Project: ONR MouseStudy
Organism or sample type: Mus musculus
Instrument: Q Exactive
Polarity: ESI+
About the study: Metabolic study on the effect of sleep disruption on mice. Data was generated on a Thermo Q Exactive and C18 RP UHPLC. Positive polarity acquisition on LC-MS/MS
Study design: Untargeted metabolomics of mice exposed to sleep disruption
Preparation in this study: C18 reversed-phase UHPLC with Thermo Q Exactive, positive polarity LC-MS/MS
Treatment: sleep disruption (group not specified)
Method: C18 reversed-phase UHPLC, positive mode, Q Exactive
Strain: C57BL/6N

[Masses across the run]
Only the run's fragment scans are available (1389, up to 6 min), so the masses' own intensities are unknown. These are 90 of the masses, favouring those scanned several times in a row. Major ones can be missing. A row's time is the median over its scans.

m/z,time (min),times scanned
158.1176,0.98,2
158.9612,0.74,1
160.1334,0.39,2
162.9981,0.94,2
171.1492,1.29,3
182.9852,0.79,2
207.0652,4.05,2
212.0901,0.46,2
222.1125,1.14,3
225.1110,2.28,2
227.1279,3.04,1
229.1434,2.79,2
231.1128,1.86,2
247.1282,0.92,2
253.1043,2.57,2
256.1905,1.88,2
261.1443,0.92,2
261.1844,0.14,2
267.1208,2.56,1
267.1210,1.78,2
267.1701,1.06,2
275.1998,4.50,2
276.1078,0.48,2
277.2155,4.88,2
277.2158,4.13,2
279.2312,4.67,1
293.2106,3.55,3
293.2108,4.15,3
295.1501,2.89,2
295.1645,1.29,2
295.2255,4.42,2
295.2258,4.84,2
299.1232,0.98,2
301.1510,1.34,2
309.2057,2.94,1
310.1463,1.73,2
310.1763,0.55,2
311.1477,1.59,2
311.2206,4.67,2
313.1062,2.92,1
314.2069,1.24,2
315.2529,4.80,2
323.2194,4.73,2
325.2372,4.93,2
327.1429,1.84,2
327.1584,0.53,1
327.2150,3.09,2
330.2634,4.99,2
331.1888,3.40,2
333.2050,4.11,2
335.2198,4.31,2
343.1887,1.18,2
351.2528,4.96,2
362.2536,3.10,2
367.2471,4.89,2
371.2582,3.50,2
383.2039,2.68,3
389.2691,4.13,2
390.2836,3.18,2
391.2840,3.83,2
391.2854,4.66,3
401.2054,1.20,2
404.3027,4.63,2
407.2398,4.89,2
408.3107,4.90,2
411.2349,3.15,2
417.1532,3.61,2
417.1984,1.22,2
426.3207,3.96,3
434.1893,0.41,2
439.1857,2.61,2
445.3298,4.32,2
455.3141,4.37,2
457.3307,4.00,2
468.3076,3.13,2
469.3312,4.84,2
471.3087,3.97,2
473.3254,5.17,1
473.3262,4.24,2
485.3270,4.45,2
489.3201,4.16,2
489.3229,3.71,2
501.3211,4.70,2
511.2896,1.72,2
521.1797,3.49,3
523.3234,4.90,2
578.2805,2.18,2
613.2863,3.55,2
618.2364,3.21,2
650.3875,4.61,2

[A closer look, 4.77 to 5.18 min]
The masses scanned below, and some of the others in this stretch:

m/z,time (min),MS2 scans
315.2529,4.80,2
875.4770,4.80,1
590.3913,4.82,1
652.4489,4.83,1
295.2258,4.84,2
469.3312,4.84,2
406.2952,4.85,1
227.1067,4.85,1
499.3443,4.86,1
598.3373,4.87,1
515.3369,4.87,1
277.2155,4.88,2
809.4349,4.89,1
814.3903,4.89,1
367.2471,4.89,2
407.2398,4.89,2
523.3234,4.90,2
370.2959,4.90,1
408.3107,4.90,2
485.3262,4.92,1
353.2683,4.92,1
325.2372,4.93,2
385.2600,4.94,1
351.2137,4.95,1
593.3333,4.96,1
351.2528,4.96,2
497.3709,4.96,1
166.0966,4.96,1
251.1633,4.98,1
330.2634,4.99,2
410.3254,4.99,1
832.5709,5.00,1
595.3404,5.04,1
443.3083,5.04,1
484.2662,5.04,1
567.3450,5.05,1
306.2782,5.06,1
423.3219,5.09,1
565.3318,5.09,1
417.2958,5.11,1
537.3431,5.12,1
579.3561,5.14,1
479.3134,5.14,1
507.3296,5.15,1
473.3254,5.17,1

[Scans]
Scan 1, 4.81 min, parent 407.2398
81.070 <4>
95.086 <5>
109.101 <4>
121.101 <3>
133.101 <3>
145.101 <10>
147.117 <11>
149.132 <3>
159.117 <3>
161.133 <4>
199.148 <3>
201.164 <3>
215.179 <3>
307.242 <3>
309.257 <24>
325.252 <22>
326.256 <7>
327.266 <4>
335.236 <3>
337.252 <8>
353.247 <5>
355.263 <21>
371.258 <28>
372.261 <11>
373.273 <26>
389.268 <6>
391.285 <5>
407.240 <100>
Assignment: Tentative composition C21H36NaO6+. This scan alone may not settle the call.

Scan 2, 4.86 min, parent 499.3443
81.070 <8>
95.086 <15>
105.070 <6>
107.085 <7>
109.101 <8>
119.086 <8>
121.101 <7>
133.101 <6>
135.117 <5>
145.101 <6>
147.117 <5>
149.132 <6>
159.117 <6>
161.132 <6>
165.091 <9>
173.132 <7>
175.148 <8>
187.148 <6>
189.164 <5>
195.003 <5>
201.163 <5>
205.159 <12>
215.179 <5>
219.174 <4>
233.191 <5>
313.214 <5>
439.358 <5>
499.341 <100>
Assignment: Low-mass fragments fit 173.132 C13H17+, 161.132 C12H17+, 159.117 C12H15+, 149.132 C11H17+, 147.117 C11H15+, 145.101 C11H13+, 135.117 C10H15+, 133.101 C10H13+, 119.086 C9H11+, 109.101 C8H13+, 107.085 C8H11+, 105.070 C8H9+, 95.086 C7H11+, 81.070 C6H9+. Candidate ion formulas, none certain: C28H51O5S+, score 0.33; C31H47O5+, score 0.13. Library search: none.

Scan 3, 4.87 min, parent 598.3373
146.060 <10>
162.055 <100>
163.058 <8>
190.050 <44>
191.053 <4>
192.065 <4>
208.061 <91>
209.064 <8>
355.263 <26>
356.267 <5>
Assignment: No confident formula. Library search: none. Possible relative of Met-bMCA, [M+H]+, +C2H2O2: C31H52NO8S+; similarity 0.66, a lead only.

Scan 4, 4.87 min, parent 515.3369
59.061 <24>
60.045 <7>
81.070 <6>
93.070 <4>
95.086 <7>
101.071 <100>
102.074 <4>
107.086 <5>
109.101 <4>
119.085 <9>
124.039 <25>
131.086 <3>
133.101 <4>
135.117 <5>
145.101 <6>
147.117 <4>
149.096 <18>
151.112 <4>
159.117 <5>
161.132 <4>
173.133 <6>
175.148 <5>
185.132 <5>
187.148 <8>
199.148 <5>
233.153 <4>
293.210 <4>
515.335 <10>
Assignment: The ion is C31H47O6+. This scan alone may not settle the call. Much of the strong signal is not assigned to this ion.

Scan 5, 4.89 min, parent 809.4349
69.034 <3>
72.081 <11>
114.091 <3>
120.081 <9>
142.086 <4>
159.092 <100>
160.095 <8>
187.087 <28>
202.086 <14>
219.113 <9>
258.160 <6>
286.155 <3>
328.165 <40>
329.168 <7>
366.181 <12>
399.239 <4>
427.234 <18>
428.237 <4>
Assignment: Tentative composition C44H57N8O7+.
Annotated peaks:
- 72.081: C4H10N+
- 120.081: C8H10N+
- 159.092: C10H11N2+
- 187.087: C11H11N2O+
- 202.086: C12H12NO2+
- 219.113: C12H15N2O2+
- 258.160: C15H20N3O+
- 328.165: C18H22N3O3+
- 366.181: C21H24N3O3+

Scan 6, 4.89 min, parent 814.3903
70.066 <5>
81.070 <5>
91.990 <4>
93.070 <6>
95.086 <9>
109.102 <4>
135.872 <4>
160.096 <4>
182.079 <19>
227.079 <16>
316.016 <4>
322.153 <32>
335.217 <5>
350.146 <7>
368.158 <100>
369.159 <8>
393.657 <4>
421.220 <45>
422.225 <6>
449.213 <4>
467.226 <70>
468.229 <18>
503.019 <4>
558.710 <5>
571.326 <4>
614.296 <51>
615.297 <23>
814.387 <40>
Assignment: Ion C44H53N7NaO7+, likely [M+Na]+ of C44H53N7O7; structure open.
Annotated peaks:
- 70.066: C4H8N+
- 81.070: C6H9+
- 93.070: C7H9+
- 95.086: C7H11+
- 227.079: C11H12N2NaO2+
- 814.387: precursor

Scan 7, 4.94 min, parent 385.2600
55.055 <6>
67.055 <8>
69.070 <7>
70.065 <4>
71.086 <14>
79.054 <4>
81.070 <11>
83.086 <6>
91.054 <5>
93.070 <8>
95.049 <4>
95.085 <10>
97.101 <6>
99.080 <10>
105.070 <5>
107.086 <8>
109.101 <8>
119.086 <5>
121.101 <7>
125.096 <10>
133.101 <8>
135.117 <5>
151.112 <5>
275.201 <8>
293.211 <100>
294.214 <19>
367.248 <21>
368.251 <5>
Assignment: A weak lead: MG 18:3;O2, C21H36O6, [M+H]+.
Annotated peaks:
- 55.055: C4H7+
- 67.055: C5H7+
- 69.070: C5H9+
- 71.086: C5H11+
- 79.054: C6H7+
- 81.070: C6H9+
- 83.086: C6H11+
- 91.054: C7H7+
- 93.070: C7H9+
- 95.049: C6H7O+
- 95.085: C7H11+
- 97.101: C7H13+
- 99.080: C6H11O+
- 105.070: C8H9+
- 107.086: C8H11+
- 109.101: C8H13+
- 119.086: C9H11+
- 125.096: C8H13O+
- 133.101: C10H13+
- 135.117: C10H15+
- 151.112: C10H15O+
- 275.201: C18H27O2+
- 293.211: C18H29O3+ (loss of C3H8O3)
- 367.248: C21H35O5+ (loss of H2O)

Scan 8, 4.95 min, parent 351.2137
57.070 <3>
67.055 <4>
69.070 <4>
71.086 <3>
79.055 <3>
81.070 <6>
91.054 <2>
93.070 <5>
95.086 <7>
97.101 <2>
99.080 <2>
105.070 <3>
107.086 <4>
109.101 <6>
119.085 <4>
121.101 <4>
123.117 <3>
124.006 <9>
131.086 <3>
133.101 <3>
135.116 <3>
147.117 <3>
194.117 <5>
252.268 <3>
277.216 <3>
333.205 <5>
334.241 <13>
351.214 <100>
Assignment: Tentative composition C20H31O5+. This scan alone may not settle the call.
Annotated peaks:
- 57.070: C4H9+
- 67.055: C5H7+
- 69.070: C5H9+
- 71.086: C5H11+
- 79.055: C6H7+
- 81.070: C6H9+
- 91.054: C7H7+
- 93.070: C7H9+
- 95.086: C7H11+
- 97.101: C7H13+
- 99.080: C6H11O+
- 105.070: C8H9+
- 107.086: C8H11+
- 109.101: C8H13+
- 119.085: C9H11+
- 123.117: C9H15+
- 131.086: C10H11+
- 133.101: C10H13+
- 135.116: C10H15+
- 147.117: C11H15+
- 277.216: C18H29O2+ (loss of C2H2O3)
- 333.205: C20H29O4+ (loss of H2O)
- 351.214: precursor

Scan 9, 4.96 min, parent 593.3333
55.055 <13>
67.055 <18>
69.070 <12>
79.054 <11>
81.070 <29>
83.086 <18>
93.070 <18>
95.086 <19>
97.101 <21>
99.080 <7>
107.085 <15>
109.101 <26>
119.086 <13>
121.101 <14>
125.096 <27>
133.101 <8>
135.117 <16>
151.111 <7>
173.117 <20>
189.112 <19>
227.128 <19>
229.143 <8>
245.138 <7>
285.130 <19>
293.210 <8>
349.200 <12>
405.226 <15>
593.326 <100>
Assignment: Tentative composition C30H50NaO10+.
Annotated peaks:
- 55.055: C4H7+
- 67.055: C5H7+
- 69.070: C5H9+
- 79.054: C6H7+
- 81.070: C6H9+
- 83.086: C6H11+
- 93.070: C7H9+
- 95.086: C7H11+
- 97.101: C7H13+
- 99.080: C6H11O+
- 107.085: C8H11+
- 109.101: C8H13+
- 119.086: C9H11+
- 125.096: C8H13O+
- 133.101: C10H13+
- 135.117: C10H15+
- 151.111: C10H15O+
- 173.117: C9H17O3+
- 189.112: C9H17O4+
- 227.128: C12H19O4+
- 229.143: C12H21O4+
- 245.138: C12H21O5+
- 285.130: C12H22NaO6+
- 593.326: precursor

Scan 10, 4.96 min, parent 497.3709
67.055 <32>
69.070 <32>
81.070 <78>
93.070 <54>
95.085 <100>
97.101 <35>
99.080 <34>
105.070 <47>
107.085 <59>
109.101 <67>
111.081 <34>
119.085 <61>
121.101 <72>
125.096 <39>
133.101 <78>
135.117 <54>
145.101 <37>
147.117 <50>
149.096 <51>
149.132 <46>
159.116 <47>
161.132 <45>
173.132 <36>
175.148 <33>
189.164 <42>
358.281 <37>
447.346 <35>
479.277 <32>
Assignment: Low-mass fragments fit 173.132 C13H17+, 161.132 C12H17+, 159.116 C12H15+, 149.132 C11H17+, 149.096 C10H13O+, 147.117 C11H15+, 145.101 C11H13+, 135.117 C10H15+, 133.101 C10H13+, 119.085 C9H11+, 109.101 C8H13+, 107.085 C8H11+, 105.070 C8H9+, 97.101 C7H13+, 95.085 C7H11+, 93.070 C7H9+, 81.070 C6H9+, 69.070 C5H9+, 67.055 C5H7+. Candidate ion formulas, none certain: C31H49N2O3+, score 0.11. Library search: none.

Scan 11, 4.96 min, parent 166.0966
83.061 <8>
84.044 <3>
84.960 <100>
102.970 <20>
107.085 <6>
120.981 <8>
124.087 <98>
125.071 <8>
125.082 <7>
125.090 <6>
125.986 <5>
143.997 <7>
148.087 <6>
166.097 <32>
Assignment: Tentative composition C8H12N3O+.

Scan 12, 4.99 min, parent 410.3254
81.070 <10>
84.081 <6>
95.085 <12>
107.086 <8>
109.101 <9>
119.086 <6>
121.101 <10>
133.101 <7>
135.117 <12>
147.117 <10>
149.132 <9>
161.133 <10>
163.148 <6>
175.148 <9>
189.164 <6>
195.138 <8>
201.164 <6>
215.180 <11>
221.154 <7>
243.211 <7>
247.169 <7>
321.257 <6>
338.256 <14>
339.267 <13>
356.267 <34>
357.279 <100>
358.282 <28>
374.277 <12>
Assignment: [M+NH4]+ of C24H40O4; probably Deoxycholic acid, CC(CCC(=O)O)C1CCC2C3CCC4CC(O)CCC4(C)C3CC(O)C12C or a near isomer.
Annotated peaks:
- 81.070: C6H9+
- 95.085: C7H11+
- 107.086: C8H11+
- 109.101: C8H13+
- 119.086: C9H11+
- 133.101: C10H13+
- 135.117: C10H15+
- 147.117: C11H15+
- 149.132: C11H17+
- 161.133: C12H17+
- 163.148: C12H19+
- 175.148: C13H19+
- 189.164: C14H21+
- 195.138: C12H19O2+
- 201.164: C15H21+
- 215.180: C16H23+
- 221.154: C14H21O2+
- 321.257: C24H33+
- 339.267: C24H35O+
- 357.279: C24H37O2+ (loss of 2 H2O + NH3)
Possible structures for C24H40O4 [M+NH4]+ (probability):
- 0.40 Deoxycholic acid, CC(CCC(=O)O)C1CCC2C3CCC4CC(O)CCC4(C)C3CC(O)C12C
- 0.08 Hyodeoxycholic acid, CC(CCC(=O)O)C1CCC2C3CC(O)C4CC(O)CCC4(C)C3CCC12C
- 0.08 ChenoDeoxyCholic acid, CC(CCC(=O)O)C1CCC2C3C(O)CC4CC(O)CCC4(C)C3CCC12C
- 0.04 CC(CCC(=O)O)C1CCC2C3CCC4CC(O)CCC4(C)C3C(O)CC12C
- 0.04 11beta,12beta-Dihydroxy-5beta-cholan-24-oic Acid, CC(CCC(=O)O)C1CCC2C3CCC4CCCCC4(C)C3C(O)C(O)C12C
- 0.36 not listed

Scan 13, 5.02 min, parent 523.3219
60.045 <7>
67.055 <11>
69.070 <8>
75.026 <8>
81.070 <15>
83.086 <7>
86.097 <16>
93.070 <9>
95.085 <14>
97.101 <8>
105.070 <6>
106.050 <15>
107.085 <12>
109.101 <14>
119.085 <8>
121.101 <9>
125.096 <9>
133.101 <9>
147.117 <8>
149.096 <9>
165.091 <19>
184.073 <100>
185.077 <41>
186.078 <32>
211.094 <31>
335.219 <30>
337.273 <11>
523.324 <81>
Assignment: Low-mass fragments fit 147.117 C11H15+, 133.101 C10H13+, 119.085 C9H11+, 109.101 C8H13+, 107.085 C8H11+, 106.050 C3H8NO3+, 105.070 C8H9+, 97.101 C7H13+, 95.085 C7H11+, 93.070 C7H9+, 86.097 C5H12N+, 83.086 C6H11+, 81.070 C6H9+, 69.070 C5H9+, 67.055 C5H7+, 60.045 C2H6NO+. No confident formula. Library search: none.

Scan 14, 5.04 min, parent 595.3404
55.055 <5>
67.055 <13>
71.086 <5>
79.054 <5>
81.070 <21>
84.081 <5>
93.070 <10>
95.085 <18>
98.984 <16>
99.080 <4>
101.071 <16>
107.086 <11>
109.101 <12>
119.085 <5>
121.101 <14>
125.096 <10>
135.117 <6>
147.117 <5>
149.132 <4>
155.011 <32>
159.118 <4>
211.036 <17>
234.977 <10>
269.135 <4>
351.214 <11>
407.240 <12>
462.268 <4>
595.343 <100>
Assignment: Low-mass fragments fit 159.118 C12H15+, 149.132 C11H17+, 147.117 C11H15+, 135.117 C10H15+, 119.085 C9H11+, 109.101 C8H13+, 107.086 C8H11+, 101.071 C4H9N2O+, 95.085 C7H11+, 93.070 C7H9+, 84.081 C5H10N+, 81.070 C6H9+, 79.054 C6H7+, 71.086 C5H11+, 67.055 C5H7+, 55.055 C4H7+. Often a marker: 84.081 (lysine or pipecolate immonium); isomers are possible. No confident formula. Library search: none.

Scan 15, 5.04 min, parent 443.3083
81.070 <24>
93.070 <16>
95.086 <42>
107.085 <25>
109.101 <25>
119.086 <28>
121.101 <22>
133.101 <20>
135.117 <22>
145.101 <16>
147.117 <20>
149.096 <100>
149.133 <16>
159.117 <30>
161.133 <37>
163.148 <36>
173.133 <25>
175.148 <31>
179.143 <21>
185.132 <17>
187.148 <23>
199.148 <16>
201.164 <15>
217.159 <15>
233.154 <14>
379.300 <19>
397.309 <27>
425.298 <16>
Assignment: Neutral losses: H2O to 425.298. Low-mass fragments fit 173.133 C13H17+, 163.148 C12H19+, 161.133 C12H17+, 159.117 C12H15+, 149.133 C11H17+, 147.117 C11H15+, 145.101 C11H13+, 135.117 C10H15+, 133.101 C10H13+, 119.086 C9H11+, 109.101 C8H13+, 107.085 C8H11+, 95.086 C7H11+, 93.070 C7H9+, 81.070 C6H9+. Candidate ion formulas, none certain: C28H44O2P+, score 0.19; C23H43N2O6+, score 0.14. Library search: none.

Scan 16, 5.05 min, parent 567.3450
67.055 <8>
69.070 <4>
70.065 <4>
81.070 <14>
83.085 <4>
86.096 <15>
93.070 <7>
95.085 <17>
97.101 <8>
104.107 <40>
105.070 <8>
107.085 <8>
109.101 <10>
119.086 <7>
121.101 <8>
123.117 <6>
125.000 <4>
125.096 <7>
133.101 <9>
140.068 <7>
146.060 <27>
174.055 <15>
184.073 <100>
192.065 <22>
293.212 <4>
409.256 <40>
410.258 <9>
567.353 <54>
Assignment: Low-mass fragments fit 133.101 C10H13+, 123.117 C9H15+, 119.086 C9H11+, 109.101 C8H13+, 107.085 C8H11+, 105.070 C8H9+, 104.107 C5H14NO+, 97.101 C7H13+, 95.085 C7H11+, 93.070 C7H9+, 86.096 C5H12N+, 81.070 C6H9+, 67.055 C5H7+. Often a marker: 104.107 (choline); isomers are possible. No confident formula. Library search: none.

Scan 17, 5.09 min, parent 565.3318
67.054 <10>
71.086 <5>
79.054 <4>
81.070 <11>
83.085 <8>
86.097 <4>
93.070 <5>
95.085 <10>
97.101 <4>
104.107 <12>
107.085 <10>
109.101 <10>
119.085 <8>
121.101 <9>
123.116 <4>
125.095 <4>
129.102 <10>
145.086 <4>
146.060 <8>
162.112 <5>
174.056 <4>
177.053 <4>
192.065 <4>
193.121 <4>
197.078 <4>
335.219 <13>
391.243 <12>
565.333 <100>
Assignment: Low-mass fragments fit 145.086 C7H13O3+, 123.116 C9H15+, 119.085 C9H11+, 109.101 C8H13+, 107.085 C8H11+, 104.107 C5H14NO+, 97.101 C7H13+, 95.085 C7H11+, 93.070 C7H9+, 86.097 C5H12N+, 83.085 C6H11+, 81.070 C6H9+, 79.054 C6H7+, 71.086 C5H11+, 67.054 C5H7+. Often a marker: 104.107 (choline); isomers are possible. Candidate ion formulas, none certain: C26H49N2O11+, score 0.10. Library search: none.

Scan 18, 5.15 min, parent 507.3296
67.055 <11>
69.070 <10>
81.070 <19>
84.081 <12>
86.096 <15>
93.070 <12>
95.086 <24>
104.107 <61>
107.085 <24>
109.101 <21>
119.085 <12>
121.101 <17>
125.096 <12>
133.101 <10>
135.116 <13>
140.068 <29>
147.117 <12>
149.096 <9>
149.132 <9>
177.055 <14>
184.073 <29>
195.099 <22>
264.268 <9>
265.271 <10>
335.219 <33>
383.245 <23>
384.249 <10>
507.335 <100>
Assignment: Low-mass fragments fit 149.132 C11H17+, 147.117 C11H15+, 135.116 C10H15+, 133.101 C10H13+, 119.085 C9H11+, 109.101 C8H13+, 107.085 C8H11+, 104.107 C5H14NO+, 95.086 C7H11+, 93.070 C7H9+, 86.096 C5H12N+, 84.081 C5H10N+, 81.070 C6H9+, 69.070 C5H9+, 67.055 C5H7+. Often a marker: 104.107 (choline), 84.081 (lysine or pipecolate immonium); isomers are possible. No confident formula. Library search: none.

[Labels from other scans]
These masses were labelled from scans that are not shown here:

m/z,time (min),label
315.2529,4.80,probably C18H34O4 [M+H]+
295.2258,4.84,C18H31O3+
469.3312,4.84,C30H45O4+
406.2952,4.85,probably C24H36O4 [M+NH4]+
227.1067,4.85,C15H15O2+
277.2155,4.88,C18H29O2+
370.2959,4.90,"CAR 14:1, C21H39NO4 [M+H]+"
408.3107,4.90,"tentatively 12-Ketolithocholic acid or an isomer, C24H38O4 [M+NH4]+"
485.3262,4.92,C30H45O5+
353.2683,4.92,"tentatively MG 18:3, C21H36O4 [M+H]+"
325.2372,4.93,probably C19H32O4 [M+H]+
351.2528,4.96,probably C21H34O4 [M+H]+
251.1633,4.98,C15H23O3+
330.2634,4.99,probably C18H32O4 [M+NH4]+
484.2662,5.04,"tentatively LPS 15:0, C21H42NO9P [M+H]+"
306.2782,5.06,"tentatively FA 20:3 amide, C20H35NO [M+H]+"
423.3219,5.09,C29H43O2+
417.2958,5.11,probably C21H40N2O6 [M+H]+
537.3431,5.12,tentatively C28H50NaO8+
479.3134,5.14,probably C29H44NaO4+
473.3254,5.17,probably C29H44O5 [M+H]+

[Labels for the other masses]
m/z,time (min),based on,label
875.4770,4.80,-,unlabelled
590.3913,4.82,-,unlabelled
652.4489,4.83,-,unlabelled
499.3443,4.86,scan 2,unlabelled
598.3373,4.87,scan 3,unlabelled
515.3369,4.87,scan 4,probably C31H47O6+ (the spectrum may be mixed)
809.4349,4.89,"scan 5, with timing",probably [M+NH4]+ of the molecule that gives 814.3903 (C44H53N7O7)
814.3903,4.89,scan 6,probably C44H53N7O7 [M+Na]+
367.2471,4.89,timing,probably [M+H-H2O]+ of the molecule that gives 385.2600 (tentatively MG 18:3;O2)
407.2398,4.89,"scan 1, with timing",probably [M+Na]+ of the molecule that gives 385.2600 (tentatively MG 18:3;O2)
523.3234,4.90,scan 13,unlabelled
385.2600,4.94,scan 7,"tentatively MG 18:3;O2, C21H36O6 [M+H]+"
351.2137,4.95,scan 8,tentatively C20H31O5+
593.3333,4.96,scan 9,tentatively C30H50NaO10+
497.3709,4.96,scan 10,unlabelled
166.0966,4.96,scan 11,tentatively C8H12N3O+
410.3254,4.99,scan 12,"likely Deoxycholic acid or an isomer, C24H40O4 [M+NH4]+"
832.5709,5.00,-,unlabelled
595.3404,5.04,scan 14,unlabelled
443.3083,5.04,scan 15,unlabelled
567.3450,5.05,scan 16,unlabelled
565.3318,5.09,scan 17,unlabelled
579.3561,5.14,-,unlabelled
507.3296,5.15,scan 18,unlabelled

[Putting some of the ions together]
- At 4.89 min, 2 masses probably come from one molecule, C44H53N7O7: 814.3903 [M+Na]+ and 809.4349 [M+NH4]+.
- At 4.94 min, 3 masses probably come from one molecule, tentatively MG 18:3;O2 (C21H36O6): 385.2600 [M+H]+, 407.2398 [M+Na]+ and 367.2471 [M+H-H2O]+.